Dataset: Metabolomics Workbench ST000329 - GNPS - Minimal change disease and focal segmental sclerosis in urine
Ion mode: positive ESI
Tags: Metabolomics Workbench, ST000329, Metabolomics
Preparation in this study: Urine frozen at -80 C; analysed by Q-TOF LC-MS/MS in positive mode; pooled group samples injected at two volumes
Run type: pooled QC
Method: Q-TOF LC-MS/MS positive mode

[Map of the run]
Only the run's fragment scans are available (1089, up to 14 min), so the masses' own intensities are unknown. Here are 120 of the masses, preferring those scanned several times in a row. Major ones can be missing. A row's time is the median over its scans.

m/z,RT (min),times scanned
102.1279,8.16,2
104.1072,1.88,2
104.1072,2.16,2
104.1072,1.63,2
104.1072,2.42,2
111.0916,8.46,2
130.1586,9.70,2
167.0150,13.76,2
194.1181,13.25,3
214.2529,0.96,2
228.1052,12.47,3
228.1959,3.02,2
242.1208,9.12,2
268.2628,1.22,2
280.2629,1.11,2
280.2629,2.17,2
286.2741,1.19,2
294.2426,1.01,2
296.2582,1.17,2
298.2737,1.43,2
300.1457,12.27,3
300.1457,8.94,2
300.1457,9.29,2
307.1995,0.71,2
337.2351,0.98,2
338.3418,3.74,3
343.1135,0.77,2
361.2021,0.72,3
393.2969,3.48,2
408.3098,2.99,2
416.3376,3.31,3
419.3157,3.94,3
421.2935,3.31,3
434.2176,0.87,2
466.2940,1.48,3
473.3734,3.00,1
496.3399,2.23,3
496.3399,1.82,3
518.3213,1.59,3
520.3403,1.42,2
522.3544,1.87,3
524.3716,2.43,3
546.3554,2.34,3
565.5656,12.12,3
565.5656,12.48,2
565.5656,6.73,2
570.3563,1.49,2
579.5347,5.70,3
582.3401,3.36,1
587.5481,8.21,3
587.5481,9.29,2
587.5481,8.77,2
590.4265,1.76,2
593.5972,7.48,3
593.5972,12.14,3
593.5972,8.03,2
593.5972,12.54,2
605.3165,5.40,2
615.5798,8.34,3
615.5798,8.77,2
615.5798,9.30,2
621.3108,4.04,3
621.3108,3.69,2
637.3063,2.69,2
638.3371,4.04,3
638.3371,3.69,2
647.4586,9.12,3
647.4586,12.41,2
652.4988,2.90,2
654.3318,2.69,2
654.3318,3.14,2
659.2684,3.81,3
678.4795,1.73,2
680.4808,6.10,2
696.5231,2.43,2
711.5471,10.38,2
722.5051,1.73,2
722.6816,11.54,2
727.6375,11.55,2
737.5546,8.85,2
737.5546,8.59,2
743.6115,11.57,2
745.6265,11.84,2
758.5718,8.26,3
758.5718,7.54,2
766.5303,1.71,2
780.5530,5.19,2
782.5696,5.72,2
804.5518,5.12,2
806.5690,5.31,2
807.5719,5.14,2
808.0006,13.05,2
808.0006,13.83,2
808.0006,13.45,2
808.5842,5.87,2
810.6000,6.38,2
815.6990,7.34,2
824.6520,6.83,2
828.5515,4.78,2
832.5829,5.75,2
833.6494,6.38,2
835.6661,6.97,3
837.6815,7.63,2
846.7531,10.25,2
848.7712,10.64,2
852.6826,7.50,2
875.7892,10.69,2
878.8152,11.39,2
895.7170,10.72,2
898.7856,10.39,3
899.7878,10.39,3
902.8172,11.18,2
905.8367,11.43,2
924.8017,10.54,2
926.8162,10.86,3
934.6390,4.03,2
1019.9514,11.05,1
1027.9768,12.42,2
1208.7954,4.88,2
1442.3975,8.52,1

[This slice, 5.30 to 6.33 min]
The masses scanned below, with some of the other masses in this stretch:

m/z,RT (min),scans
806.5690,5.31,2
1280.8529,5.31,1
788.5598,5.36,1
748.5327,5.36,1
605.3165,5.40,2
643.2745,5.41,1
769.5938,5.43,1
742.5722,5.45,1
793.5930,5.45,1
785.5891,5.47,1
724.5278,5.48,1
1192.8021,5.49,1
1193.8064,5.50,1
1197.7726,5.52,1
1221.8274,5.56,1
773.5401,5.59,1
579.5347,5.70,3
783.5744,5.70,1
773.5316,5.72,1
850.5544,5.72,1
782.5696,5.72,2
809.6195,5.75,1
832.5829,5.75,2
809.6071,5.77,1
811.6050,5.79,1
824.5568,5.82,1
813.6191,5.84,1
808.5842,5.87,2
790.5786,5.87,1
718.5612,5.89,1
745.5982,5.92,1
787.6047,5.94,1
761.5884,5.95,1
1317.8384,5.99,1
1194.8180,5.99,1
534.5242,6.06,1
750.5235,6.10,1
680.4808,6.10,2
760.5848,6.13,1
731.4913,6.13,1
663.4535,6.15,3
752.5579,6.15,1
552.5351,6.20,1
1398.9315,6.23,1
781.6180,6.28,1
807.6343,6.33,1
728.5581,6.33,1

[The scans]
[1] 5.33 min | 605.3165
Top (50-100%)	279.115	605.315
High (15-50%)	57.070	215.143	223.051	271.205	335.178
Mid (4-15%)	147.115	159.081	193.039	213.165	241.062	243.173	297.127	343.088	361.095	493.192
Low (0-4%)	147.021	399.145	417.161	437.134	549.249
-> Tentative: Bis (2,4-di-tert-butylphenyl) pentaerythritol diphosphite (C33H50O6P2, [M+H]+), CC(C)(C)c1ccc(OP2OCC3(CO2)COP(Oc2ccc(C(C)(C)C)cc2C(C)(C)C)OC3)c(C(C)(C)C)c1, or a close isomer.
Assigned peaks: 215.143 = C15H19O+; 223.051 = C11H12O3P+; 243.173 = C17H23O+; 271.205 = C19H27O+; 297.127 = C22H17O+; 605.315 = C33H51O6P2+ (precursor)

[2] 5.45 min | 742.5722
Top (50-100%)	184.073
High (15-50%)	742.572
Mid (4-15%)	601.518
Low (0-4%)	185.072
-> ether phosphatidylcholine; PC O-34:3; C42H80NO7P; [M+H]+.
Assigned peaks: 184.073 = C5H15NO4P+; 601.518 = C39H69O4+; 742.572 = C42H81NO7P+ (precursor)

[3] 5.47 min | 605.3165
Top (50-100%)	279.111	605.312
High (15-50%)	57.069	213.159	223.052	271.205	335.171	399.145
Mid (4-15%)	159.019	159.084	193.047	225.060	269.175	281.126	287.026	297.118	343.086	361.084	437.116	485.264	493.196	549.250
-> Likely formula C33H50O6P2 ([M+H]+, ion C33H51O6P2+). A better scan would help confirm this.
Assigned peaks: 57.069 = C4H9+; 271.205 = C19H27O+; 279.111 = C8H25O6P2+; 399.145 = C19H29O5P2+; 549.250 = C29H43O6P2+ (C4H8 lost); 605.312 = C33H51O6P2+ (precursor)

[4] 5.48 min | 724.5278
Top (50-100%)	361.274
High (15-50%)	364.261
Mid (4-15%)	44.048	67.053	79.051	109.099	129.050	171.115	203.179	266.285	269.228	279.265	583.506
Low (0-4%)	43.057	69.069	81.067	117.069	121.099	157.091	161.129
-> Likely formula C41H74NO7P ([M+H]+, ion C41H75NO7P+). Class: Glycerophospholipids. A better scan would help confirm this.
Assigned peaks: 203.179 = C15H23+; 361.274 = C26H35N+•; 364.261 = C25H34NO+; 583.506 = C39H67O3+ (C2H8NO4P lost)

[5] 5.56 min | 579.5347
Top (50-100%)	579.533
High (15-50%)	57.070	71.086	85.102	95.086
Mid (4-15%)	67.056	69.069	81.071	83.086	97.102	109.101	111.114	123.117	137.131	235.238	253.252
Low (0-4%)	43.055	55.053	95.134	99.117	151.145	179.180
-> Likely formula C37H72O5 ([M+H-H2O]+, ion C37H71O4+). Class: Glycerolipids.
Assigned peaks: 43.055 = C3H7+; 55.053 = C4H7+; 57.070 = C4H9+; 69.069 = C5H9+; 85.102 = C6H13+; 95.086 = C7H11+; 99.117 = C7H15+; 109.101 = C8H13+; 123.117 = C9H15+; 137.131 = C10H17+; 179.180 = C13H23+; 253.252 = C17H33O+; 579.533 = C37H71O4+ (precursor)

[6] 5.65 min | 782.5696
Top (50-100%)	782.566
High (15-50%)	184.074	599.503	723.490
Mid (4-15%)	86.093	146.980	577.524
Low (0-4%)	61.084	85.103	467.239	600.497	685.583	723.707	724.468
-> [M+Na]+ of PC 34:1, C42H82NO8P.
Assigned peaks: 146.980 = C2H5NaO4P+; 599.503 = C39H67O4+; 723.490 = C39H73NaO8P+ (C3H9N lost); 782.566 = C42H82NNaO8P+ (precursor)

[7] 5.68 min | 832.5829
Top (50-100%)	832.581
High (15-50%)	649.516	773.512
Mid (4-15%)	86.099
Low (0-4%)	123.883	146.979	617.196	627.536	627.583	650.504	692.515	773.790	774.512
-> Ion formula probably C46H84NNaO8P+. A better scan would help confirm this.

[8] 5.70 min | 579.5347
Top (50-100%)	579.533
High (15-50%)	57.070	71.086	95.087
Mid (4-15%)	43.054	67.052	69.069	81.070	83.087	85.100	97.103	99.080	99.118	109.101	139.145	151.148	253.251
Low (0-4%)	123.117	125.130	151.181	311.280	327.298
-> Likely formula C37H72O5 ([M+H-H2O]+, ion C37H71O4+). Class: Glycerolipids.
Assigned peaks: 43.054 = C3H7+; 57.070 = C4H9+; 69.069 = C5H9+; 71.086 = C5H11+; 81.070 = C6H9+; 85.100 = C6H13+; 99.080 = C6H11O+; 109.101 = C8H13+; 123.117 = C9H15+; 151.148 = C11H19+; 253.251 = C17H33O+; 579.533 = C37H71O4+ (precursor)

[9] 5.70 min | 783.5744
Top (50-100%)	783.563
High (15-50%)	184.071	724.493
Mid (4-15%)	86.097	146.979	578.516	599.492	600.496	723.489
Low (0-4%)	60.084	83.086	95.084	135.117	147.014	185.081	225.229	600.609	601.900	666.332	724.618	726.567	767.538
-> Ion formula probably C42H82NNaO8P+. The selected precursor is its M+1 isotope peak.

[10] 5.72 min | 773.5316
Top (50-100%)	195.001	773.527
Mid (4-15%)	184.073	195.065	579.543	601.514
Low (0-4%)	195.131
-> Composition C40H79NaO10P+; not identified further. A better scan would help confirm this.

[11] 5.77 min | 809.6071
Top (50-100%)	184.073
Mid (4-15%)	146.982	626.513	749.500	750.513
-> Tentatively the lipid PC 34:1;O2 (C42H82NO10P, [M+NH4]+).
Assigned peaks: 184.073 = C5H15NO4P+; 626.513 = C40H68NO4+

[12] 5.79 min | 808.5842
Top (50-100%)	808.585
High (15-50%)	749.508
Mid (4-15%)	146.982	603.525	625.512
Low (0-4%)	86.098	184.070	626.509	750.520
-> Level 3: C44H84NO8P | [M+Na]+ | PC 36:2 or isomer. Belongs to phosphatidylcholine.
Assigned peaks: 146.982 = C2H5NaO4P+; 749.508 = C41H75NaO8P+ (C3H9N lost); 808.585 = C44H84NNaO8P+ (precursor)

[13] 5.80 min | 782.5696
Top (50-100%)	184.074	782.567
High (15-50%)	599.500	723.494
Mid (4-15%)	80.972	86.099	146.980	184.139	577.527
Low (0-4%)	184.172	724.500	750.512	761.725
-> Ion formula probably C44H81NO8P+.

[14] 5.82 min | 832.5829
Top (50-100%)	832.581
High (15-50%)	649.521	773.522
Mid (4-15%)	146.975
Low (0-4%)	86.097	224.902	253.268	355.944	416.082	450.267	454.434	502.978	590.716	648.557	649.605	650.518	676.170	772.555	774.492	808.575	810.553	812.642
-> Ion formula probably C46H84NNaO8P+.

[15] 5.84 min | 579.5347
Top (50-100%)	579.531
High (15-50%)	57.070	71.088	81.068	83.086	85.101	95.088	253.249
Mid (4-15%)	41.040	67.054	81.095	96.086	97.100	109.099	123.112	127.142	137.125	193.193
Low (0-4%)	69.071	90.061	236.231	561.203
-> Ion formula probably C37H71O4+. A better scan would help confirm this.

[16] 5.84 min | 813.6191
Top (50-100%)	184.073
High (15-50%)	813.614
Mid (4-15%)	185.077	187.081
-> [M+H]+ of PC 38:3, C46H86NO8P. The selected precursor is its M+1 isotope peak.

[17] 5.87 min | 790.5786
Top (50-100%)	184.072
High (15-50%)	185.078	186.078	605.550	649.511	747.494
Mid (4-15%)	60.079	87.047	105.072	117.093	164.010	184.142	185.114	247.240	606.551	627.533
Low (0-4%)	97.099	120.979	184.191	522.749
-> [M+H]+ of PC O-38:7, C46H80NO7P (rule-based lipid annotation).
Assigned peaks: 164.010 = C4H7NO4P+; 184.072 = C5H15NO4P+; 247.240 = C18H31+; 627.533 = C41H71O4+ (C5H10NO3P lost)

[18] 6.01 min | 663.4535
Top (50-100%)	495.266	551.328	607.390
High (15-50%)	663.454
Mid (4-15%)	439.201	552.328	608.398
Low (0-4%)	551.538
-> Tris(2,4-di-tert-butylphenyl)phosphate, C42H63O4P, [M+H]+, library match (level 2). SMILES c1cc(OP(=O)(Oc2ccc(C(C)(C)C)cc2C(C)(C)C)Oc2ccc(C(C)(C)C)cc2C(C)(C)C)c(C(C)(C)C)cc1C(C)(C)C. Belongs to Organic phosphoric acids and derivatives.
Assigned peaks: 439.201 = C26H32O4P+; 495.266 = C30H40O4P+ (C12H24 lost); 551.328 = C34H48O4P+ (C8H16 lost); 607.390 = C38H56O4P+ (C4H8 lost); 663.454 = C42H64O4P+ (precursor)

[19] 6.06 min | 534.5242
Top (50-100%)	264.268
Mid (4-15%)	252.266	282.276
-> ceramide; Cer 18:1;O2/17:0; C35H69NO3; [M+H-H2O]+.
Assigned peaks: 264.268 = C18H34N+

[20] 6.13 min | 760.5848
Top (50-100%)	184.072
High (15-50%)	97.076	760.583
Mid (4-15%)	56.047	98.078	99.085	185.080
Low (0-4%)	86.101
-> Fragments are those of a phosphatidylcholine. Mass fits PC 34:1, C42H82NO8P, as [M+H]+. Sum composition; the individual chains are not resolved.
Assigned peaks: 184.072 = C5H15NO4P+; 185.080 = C9H13O4+; 760.583 = C42H83NO8P+ (precursor)

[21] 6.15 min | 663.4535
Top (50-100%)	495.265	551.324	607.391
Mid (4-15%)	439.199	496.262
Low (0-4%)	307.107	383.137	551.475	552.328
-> Neutral formula C42H63O4P ([M+H]+); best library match Tris(2,4-di-tert-butylphenyl)phosphate, SMILES CC(C)(C)c1ccc(OP(=O)(Oc2ccc(C(C)(C)C)cc2C(C)(C)C)Oc2ccc(C(C)(C)C)cc2C(C)(C)C)c(C(C)(C)C)c1. Class: Organic acids and derivatives / Organic phosphoric acids and derivatives.
Assigned peaks: 495.265 = C30H40O4P+ (C12H24 lost); 551.324 = C34H48O4P+ (C8H16 lost); 607.391 = C38H56O4P+ (C4H8 lost)

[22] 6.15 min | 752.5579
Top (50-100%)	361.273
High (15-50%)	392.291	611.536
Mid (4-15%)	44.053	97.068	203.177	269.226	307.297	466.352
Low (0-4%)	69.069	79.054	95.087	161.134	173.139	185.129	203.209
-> [M+H]+ of PE O-38:5, C43H78NO7P.
Assigned peaks: 269.226 = C20H29+; 307.297 = C21H39O+; 361.273 = C23H37O3+; 611.536 = C41H71O3+ (C2H8NO4P lost)

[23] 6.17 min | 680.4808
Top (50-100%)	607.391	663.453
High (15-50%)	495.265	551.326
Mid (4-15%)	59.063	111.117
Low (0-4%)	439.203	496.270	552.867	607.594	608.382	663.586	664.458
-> Ion formula probably C42H67NO4P+. Class: Organic phosphoric acids and derivatives.
Assigned peaks: 111.117 = C8H15+; 495.265 = C30H40O4P+ (C12H27N lost); 551.326 = C34H48O4P+ (C8H19N lost); 607.391 = C38H56O4P+ (C4H11N lost); 663.453 = C42H64O4P+ (NH3 lost)

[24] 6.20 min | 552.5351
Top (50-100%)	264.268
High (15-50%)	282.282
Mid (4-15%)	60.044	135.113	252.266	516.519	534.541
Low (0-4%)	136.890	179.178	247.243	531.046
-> Tentatively the lipid Cer 35:1;O2 (C35H69NO3, [M+H]+). A better scan would help confirm this.
Assigned peaks: 60.044 = C2H6NO+; 264.268 = C18H34N+

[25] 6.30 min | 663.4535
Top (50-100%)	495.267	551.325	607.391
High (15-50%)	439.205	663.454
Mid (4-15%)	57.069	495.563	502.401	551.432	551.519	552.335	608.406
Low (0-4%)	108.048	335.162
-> [M+H]+ of C42H63O4P, probably Tris(2,4-di-tert-butylphenyl)phosphate, CC(C)(C)c1ccc(OP(=O)(Oc2ccc(C(C)(C)C)cc2C(C)(C)C)Oc2ccc(C(C)(C)C)cc2C(C)(C)C)c(C(C)(C)C)c1. Class: Organic phosphoric acids and derivatives.
Assigned peaks: 57.069 = C4H9+; 551.325 = C34H48O4P+ (C8H16 lost); 552.335 = C34H49O4P+•; 607.391 = C38H56O4P+ (C4H8 lost); 663.454 = C42H64O4P+ (precursor)
Ranked candidates for C42H63O4P [M+H]+: 79% Tris(2,4-di-tert-butylphenyl)phosphate, CC(C)(C)c1ccc(OP(=O)(Oc2ccc(C(C)(C)C)cc2C(C)(C)C)Oc2ccc(C(C)(C)C)cc2C(C)(C)C)c(C(C)(C)C)c1; 21% none of these

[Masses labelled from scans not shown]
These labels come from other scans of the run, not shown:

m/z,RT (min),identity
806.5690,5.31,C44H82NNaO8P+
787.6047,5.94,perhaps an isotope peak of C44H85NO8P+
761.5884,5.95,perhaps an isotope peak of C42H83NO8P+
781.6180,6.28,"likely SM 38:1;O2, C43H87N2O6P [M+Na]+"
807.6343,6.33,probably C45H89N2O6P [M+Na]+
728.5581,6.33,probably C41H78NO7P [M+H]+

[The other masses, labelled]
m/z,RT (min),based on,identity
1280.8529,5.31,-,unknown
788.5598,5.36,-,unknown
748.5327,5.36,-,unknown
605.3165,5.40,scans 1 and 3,"tentatively Bis (2,4-di-tert-butylphenyl) pentaerythritol diphosphite or an isomer, C33H50O6P2 [M+H]+, usually a lab contaminant"
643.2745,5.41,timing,"probably [M+K]+ of the molecule that gives 605.3165 (C33H50O6P2), usually a lab contaminant"
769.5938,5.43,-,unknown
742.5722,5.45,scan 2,"PC O-34:3, C42H80NO7P [M+H]+"
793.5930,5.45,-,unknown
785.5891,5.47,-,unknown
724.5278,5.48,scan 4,probably C41H74NO7P [M+H]+
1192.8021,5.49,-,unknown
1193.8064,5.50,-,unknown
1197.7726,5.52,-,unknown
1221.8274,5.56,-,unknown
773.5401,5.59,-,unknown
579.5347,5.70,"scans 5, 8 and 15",probably C37H72O5 [M+H-H2O]+
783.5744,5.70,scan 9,perhaps an isotope peak of C42H82NNaO8P+
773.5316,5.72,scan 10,probably C40H79NaO10P+
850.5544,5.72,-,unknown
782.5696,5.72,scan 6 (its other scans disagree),"PC 34:1, C42H82NO8P [M+Na]+"
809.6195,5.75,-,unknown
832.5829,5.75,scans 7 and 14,tentatively C46H84NNaO8P+
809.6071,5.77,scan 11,"tentatively PC 34:1;O2, C42H82NO10P [M+NH4]+"
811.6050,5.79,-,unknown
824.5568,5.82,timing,probably [M+K]+ of the molecule that gives 808.5842 (tentatively PC 36:2 or an isomer)
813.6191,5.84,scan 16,perhaps an isotope peak of C46H87NO8P+
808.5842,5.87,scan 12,"tentatively PC 36:2 or an isomer, C44H84NO8P [M+Na]+"
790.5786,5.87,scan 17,"PC O-38:7, C46H80NO7P [M+H]+"
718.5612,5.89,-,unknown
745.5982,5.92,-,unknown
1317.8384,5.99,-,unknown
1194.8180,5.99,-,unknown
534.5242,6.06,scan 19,"Cer 18:1;O2/17:0, C35H69NO3 [M+H-H2O]+"
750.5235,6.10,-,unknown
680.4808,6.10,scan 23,tentatively C42H67NO4P+
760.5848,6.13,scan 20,"PC 34:1, C42H82NO8P [M+H]+"
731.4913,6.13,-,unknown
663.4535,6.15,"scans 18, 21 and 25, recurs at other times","putatively Tris(2,4-di-tert-butylphenyl)phosphate, C42H63O4P [M+H]+, usually a lab contaminant (perhaps background, or a peak's tail)"
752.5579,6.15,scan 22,"PE O-38:5, C43H78NO7P [M+H]+"
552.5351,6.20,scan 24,"tentatively Cer 35:1;O2, C35H69NO3 [M+H]+"
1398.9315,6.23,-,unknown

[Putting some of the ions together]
- At 5.40 min, 2 masses probably come from one molecule, tentatively Bis (2,4-di-tert-butylphenyl) pentaerythritol diphosphite or an isomer (C33H50O6P2), usually a lab contaminant: 605.3165 [M+H]+ and 643.2745 [M+K]+.
- At 5.87 min, 2 masses probably come from one molecule, tentatively PC 36:2 or an isomer (C44H84NO8P): 808.5842 [M+Na]+ and 824.5568 [M+K]+.